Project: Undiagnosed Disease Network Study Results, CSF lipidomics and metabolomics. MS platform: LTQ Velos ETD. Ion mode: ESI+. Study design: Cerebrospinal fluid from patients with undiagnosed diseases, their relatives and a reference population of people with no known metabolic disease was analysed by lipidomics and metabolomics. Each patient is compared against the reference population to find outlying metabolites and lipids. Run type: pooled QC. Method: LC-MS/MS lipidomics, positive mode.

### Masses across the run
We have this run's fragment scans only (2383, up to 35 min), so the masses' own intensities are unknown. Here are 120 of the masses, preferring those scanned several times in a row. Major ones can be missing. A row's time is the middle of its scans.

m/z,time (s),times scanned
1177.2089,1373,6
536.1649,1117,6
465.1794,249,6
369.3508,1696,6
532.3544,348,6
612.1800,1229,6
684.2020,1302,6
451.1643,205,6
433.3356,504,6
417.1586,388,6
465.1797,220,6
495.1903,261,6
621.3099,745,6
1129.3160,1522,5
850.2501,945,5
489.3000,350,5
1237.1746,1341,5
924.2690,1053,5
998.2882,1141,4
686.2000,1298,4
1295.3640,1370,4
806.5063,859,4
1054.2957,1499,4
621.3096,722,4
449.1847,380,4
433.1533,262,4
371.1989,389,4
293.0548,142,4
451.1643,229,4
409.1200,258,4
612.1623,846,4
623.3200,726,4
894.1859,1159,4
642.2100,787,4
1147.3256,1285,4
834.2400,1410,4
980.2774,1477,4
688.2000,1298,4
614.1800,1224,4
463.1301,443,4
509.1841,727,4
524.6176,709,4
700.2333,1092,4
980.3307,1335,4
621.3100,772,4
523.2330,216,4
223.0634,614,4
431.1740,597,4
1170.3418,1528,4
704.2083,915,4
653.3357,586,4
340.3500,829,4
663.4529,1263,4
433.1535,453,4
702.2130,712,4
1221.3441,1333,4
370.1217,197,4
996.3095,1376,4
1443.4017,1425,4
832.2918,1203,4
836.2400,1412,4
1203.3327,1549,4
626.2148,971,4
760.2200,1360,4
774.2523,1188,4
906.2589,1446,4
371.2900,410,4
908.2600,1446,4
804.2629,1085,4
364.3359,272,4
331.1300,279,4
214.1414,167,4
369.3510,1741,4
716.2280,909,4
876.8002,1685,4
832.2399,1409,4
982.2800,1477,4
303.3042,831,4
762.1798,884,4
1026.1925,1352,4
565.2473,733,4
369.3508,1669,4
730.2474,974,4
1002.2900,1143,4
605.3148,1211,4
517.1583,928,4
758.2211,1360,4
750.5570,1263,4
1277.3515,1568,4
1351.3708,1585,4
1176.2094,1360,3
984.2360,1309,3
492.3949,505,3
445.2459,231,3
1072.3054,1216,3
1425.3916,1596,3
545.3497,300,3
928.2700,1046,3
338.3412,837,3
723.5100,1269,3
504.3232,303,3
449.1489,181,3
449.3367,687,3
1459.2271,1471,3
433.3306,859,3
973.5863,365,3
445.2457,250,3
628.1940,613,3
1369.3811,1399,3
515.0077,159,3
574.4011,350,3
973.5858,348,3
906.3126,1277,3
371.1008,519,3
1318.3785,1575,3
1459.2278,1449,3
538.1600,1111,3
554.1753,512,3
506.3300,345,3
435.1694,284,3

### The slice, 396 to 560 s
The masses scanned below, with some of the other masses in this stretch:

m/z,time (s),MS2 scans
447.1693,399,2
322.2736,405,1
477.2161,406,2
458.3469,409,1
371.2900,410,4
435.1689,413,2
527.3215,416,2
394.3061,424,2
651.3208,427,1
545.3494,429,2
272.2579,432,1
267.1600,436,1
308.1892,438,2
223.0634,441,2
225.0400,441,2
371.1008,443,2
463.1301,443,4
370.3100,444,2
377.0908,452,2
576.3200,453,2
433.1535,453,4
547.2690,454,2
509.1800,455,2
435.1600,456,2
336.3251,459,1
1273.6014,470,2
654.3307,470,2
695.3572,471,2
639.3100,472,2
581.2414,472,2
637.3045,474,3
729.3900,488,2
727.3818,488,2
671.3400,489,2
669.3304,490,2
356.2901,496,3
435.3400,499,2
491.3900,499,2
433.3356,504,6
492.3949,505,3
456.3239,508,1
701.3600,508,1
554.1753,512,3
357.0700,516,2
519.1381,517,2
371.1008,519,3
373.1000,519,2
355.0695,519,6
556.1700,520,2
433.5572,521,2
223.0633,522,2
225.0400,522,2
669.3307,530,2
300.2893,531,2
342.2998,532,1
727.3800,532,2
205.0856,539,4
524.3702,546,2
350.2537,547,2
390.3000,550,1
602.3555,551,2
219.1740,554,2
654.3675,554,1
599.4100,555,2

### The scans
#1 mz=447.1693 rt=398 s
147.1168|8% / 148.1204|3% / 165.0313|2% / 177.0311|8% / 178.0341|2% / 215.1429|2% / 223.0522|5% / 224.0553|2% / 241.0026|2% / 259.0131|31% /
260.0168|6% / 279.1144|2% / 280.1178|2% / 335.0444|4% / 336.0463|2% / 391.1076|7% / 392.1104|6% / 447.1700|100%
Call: Losses from the precursor: C4H8 to 391.1076. Low-mass fragments fit 147.1168 C11H15+. Formula: undetermined. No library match.

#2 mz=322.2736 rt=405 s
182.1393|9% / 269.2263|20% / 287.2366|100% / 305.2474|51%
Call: C20H36NO2+; most likely C20H32O2 as [M+NH4]+. No structure assigned.
Annotated peaks:
m/z 269.2263 C20H29+ (loss of 2 H2O + NH3)
m/z 287.2366 C20H31O+ (loss of H2O + NH3)
m/z 305.2474 C20H33O2+ (loss of NH3)

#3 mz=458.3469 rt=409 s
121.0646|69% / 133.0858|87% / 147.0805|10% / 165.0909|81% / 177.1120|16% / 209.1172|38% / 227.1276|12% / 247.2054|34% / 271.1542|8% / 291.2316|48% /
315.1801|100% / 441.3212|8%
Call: Tentatively CCCCCCC(C)(C)c1ccc(OCCOCCOCCOCCOCCO)cc1 or a related isomer (C25H44O6, [M+NH4]+). This scan alone may not settle the call.
Chance of each structure for C25H44O6 [M+NH4]+:
CCCCCCC(C)(C)c1ccc(OCCOCCOCCOCCOCCO)cc1 0.39
CCCCCCCCCc1ccc(OCCOCCOCCOCCOCCO)cc1 0.10
CCCCCC(C)(CC)c1ccc(OCCOCCOCCOCCOCCO)cc1 0.04
CCC(C)CCC(CC)c1ccc(OCCOCCOCCOCCOCCO)cc1 0.04
none of these 0.43
Annotated peaks:
m/z 121.0646 C8H9O+
m/z 147.0805 C10H11O+
m/z 165.0909 C10H13O2+
m/z 209.1172 C12H17O3+
m/z 227.1276 C12H19O4+
m/z 247.2054 C17H27O+
m/z 271.1542 C14H23O5+ (loss of C11H25NO)
m/z 315.1801 C16H27O6+ (loss of C9H21N)
m/z 441.3212 C25H45O6+ (loss of NH3)

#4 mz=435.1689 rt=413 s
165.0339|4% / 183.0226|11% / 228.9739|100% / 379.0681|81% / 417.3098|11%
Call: Best ion formula, uncertain: C19H33O7P2+. This scan alone may not settle the call. Some main peaks are unassigned, so the spectrum may be mixed.

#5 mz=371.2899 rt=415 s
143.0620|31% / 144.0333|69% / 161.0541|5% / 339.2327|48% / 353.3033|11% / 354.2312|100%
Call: Composition C20H39N2O4+; not identified further. This scan alone may not settle the call. Some main peaks are unassigned, so the spectrum may be mixed.

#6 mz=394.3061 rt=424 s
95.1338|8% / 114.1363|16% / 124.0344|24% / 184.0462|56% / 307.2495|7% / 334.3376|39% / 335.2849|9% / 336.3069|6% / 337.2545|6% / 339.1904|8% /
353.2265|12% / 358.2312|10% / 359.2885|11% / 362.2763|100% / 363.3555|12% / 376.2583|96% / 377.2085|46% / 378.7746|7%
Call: Composition C22H40N3O3+; not identified further. This scan alone may not settle the call.

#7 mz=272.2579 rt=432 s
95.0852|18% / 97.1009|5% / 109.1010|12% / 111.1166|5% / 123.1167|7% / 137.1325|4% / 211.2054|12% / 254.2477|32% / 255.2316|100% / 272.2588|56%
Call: C16H33NO2, [M+H]+: Myristoyl Ethanolamide or an isomer (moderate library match). CCCCCCCCCCCCCC(=O)NCCO Chain isomers are possible.
Annotated peaks:
m/z 95.0852 C7H11+
m/z 97.1009 C7H13+ (loss of C9H21NO2)
m/z 109.1010 C8H13+
m/z 111.1166 C8H15+ (loss of C8H19NO2)
m/z 123.1167 C9H15+
m/z 211.2054 C14H27O+ (loss of C2H7NO)
m/z 254.2477 C16H32NO+ (loss of H2O)
m/z 255.2316 C16H31O2+ (loss of NH3)
m/z 272.2588 C16H34NO2+ precursor

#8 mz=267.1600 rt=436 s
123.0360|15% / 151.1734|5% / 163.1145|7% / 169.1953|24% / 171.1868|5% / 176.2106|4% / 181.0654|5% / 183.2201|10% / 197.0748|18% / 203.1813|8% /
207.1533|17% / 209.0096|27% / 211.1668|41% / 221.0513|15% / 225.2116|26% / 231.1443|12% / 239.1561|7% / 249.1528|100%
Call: Formula: undetermined. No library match.

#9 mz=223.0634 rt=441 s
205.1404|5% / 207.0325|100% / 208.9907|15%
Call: Best ion formula, uncertain: C11H12ClN2O+.
Annotated peaks:
m/z 207.0325 C10H8ClN2O+ (loss of CH4)

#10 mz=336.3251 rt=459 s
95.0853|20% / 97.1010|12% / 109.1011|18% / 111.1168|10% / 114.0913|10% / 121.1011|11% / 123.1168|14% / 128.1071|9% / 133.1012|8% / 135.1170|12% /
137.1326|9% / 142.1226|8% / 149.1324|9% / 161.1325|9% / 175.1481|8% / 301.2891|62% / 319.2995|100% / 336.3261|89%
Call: Composition C22H42NO+; not identified further.
Annotated peaks:
m/z 95.0853 C7H11+
m/z 97.1010 C7H13+
m/z 109.1011 C8H13+
m/z 111.1168 C8H15+
m/z 114.0913 C6H12NO+
m/z 121.1011 C9H13+
m/z 123.1168 C9H15+
m/z 128.1071 C7H14NO+
m/z 133.1012 C10H13+
m/z 135.1170 C10H15+
m/z 137.1326 C10H17+ (loss of C12H25NO)
m/z 142.1226 C8H16NO+ (loss of C14H26)
m/z 149.1324 C11H17+ (loss of C11H25NO)
m/z 161.1325 C12H17+
m/z 175.1481 C13H19+
m/z 301.2891 C22H37+ (loss of H2O + NH3)
m/z 319.2995 C22H39O+ (loss of NH3)
m/z 336.3261 C22H42NO+ precursor

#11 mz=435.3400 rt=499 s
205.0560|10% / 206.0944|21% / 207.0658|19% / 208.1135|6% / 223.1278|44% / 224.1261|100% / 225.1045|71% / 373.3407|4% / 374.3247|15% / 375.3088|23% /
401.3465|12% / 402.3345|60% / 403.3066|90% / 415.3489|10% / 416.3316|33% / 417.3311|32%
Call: Losses from the precursor: H2O to 417.3311. Ranked ion formulas (unconfirmed): C22H47N2O6+ 0.14. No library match.

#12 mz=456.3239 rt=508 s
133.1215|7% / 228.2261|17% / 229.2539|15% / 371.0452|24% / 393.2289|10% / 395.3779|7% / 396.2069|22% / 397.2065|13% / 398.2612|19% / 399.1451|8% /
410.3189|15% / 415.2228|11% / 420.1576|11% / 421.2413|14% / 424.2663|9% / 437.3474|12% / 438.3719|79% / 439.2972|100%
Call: Losses from the precursor: NH3 to 439.2972, CH2O2 to 410.3189. Low-mass fragments fit 133.1215 C7H17O2+. Formula: undetermined. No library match.

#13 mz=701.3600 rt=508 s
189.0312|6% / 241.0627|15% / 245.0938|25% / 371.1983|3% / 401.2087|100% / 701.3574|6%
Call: Best ion formula, uncertain: C35H59O10P2+.
Annotated peaks:
m/z 189.0312 C7H10O4P+
m/z 241.0627 C11H14O4P+
m/z 245.0938 C11H18O4P+
m/z 401.2087 C20H34O6P+
m/z 701.3574 C35H59O10P2+ precursor

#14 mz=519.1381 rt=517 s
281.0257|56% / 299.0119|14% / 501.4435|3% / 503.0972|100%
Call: Reads as siloxane background ion. This scan alone may not settle the call.

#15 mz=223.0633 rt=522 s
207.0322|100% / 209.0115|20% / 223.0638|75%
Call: Reads as siloxane background ion.

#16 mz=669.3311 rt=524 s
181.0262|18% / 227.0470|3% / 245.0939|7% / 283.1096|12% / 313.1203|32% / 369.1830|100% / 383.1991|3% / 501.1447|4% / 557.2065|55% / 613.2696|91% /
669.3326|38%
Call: Losses from the precursor: C4H8 to 613.2696. Ranked ion formulas (unconfirmed): C41H46N2NaO5+ 0.23. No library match.

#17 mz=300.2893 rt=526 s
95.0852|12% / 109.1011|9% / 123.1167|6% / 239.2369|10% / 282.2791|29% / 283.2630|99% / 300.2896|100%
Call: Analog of Myristoyl Ethanolamide (CCCCCCCCCCCCCC(=O)NCCO); mass difference +28.0313, +C2H4. That gives C18H37NO2 ([M+H]+). Reads as C2H4 more (chain two carbons longer, or two methyls). The link is tentative.
Annotated peaks:
m/z 95.0852 C7H11+
m/z 109.1011 C8H13+
m/z 123.1167 C9H15+
m/z 239.2369 C16H31O+ (loss of C2H7NO)
m/z 282.2791 C18H36NO+ (loss of H2O)
m/z 283.2630 C18H35O2+ (loss of NH3)
m/z 300.2896 C18H38NO2+ precursor

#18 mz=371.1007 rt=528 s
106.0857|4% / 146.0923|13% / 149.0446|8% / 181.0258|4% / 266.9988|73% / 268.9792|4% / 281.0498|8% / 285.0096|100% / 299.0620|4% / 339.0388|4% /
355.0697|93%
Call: Reads as siloxane background ion.

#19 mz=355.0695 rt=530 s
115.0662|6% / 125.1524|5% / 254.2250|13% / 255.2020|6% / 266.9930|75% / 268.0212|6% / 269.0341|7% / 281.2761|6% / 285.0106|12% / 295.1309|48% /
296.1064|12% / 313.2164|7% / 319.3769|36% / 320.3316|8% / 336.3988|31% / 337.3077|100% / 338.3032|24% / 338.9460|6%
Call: Reads as siloxane background ion. This scan alone may not settle the call.

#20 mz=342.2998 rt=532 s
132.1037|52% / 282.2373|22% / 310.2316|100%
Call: Best ion formula, uncertain: C20H40NO3+. This scan alone may not settle the call. Some main peaks are unassigned, so the spectrum may be mixed.

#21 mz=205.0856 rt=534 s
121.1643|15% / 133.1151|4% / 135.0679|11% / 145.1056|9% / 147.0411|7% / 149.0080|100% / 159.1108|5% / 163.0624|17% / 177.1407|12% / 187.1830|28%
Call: Best ion formula, uncertain: C12H13O3+. This scan alone may not settle the call. Some main peaks are unassigned, so the spectrum may be mixed.

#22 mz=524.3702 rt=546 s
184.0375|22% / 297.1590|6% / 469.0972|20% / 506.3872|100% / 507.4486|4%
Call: Composition C26H55NO7P+; not identified further. Some main peaks are unassigned, so the spectrum may be mixed.

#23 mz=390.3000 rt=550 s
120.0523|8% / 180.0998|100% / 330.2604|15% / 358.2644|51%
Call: Best ion formula, uncertain: C24H40NO3+. This scan alone may not settle the call. Some main peaks are unassigned, so the spectrum may be mixed.

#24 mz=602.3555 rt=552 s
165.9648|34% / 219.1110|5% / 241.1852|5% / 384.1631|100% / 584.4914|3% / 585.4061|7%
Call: [M+Na]+ of C34H49N3O5, probably Cn1c(=O)n(Cc2cc(C(C)(C)C)c(O)c(C(C)(C)C)c2)c(=O)n(Cc2cc(C(C)(C)C)c(O)c(C(C)(C)C)c2)c1=O. This scan alone may not settle the call.
Chance of each structure for C34H49N3O5 [M+Na]+:
Cn1c(=O)n(Cc2cc(C(C)(C)C)c(O)c(C(C)(C)C)c2)c(=O)n(Cc2cc(C(C)(C)C)c(O)c(C(C)(C)C)c2)c1=O 0.73
none of these 0.27
Annotated peaks:
m/z 219.1110 C10H16N2NaO2+

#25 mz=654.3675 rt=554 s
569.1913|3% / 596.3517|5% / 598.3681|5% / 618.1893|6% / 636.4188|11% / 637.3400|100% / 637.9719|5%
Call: Losses from the precursor: NH3 to 637.3400. Ranked ion formulas (unconfirmed): C40H52ClF3NO+ 0.10. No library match.

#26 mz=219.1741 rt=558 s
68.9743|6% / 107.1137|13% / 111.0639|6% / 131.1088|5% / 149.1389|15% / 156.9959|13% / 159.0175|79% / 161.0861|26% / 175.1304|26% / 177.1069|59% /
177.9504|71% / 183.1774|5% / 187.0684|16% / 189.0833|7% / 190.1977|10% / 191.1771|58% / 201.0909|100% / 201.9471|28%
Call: Best ion formula, uncertain: C15H23O+. This scan alone may not settle the call. Some main peaks are unassigned, so the spectrum may be mixed.

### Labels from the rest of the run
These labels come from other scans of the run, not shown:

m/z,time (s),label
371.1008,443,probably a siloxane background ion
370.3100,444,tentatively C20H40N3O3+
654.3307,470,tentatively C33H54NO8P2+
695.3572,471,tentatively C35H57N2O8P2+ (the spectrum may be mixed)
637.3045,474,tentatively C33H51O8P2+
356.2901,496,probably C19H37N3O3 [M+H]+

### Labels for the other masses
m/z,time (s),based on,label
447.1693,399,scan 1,unknown
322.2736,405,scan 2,probably C20H32O2 [M+NH4]+
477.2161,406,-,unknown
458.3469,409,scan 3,"tentatively CCCCCCC(C)(C)c1ccc(OCCOCCOCCOCCOCCO)cc1 or an isomer, C25H44O6 [M+NH4]+, usually a lab contaminant"
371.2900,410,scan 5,probably C20H39N2O4+ (the spectrum may be mixed)
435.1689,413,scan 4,tentatively C19H33O7P2+ (the spectrum may be mixed)
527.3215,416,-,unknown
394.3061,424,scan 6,probably C22H40N3O3+
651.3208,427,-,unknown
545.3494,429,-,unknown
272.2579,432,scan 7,"tentatively Myristoyl Ethanolamide or an isomer, C16H33NO2 [M+H]+"
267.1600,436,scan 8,unknown
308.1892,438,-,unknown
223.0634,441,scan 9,tentatively C11H12ClN2O+
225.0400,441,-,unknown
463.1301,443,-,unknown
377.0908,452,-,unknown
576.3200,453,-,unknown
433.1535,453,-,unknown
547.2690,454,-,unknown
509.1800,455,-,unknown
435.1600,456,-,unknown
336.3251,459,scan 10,C22H42NO+
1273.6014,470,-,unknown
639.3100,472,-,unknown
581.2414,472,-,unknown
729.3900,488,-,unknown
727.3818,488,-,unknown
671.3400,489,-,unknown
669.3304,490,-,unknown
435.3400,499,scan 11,unknown
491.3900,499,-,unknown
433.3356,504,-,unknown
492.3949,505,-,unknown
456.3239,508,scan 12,unknown
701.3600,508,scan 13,tentatively C35H59O10P2+
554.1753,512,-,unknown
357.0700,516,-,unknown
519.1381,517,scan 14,probably a siloxane background ion
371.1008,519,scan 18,probably a siloxane background ion
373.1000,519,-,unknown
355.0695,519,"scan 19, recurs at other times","probably a siloxane background ion (perhaps background, or a peak's tail)"
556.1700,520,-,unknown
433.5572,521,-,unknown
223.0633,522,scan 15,probably a siloxane background ion
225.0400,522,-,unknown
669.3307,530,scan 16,unknown
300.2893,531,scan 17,probably C18H37NO2 [M+H]+
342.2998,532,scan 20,tentatively C20H40NO3+ (the spectrum may be mixed)
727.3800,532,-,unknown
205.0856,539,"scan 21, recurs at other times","tentatively C12H13O3+ (the spectrum may be mixed) (perhaps background, or a peak's tail)"
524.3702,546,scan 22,probably C26H55NO7P+ (the spectrum may be mixed)
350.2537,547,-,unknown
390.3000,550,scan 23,tentatively C24H40NO3+ (the spectrum may be mixed)
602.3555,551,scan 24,"likely Cn1c(=O)n(Cc2cc(C(C)(C)C)c(O)c(C(C)(C)C)c2)c(=O)n(Cc2cc(C(C)(C)C)c(O)c(C(C)(C)C)c2)c1=O, C34H49N3O5 [M+Na]+, usually a lab contaminant"
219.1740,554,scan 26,tentatively C15H23O+ (the spectrum may be mixed)
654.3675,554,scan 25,unknown
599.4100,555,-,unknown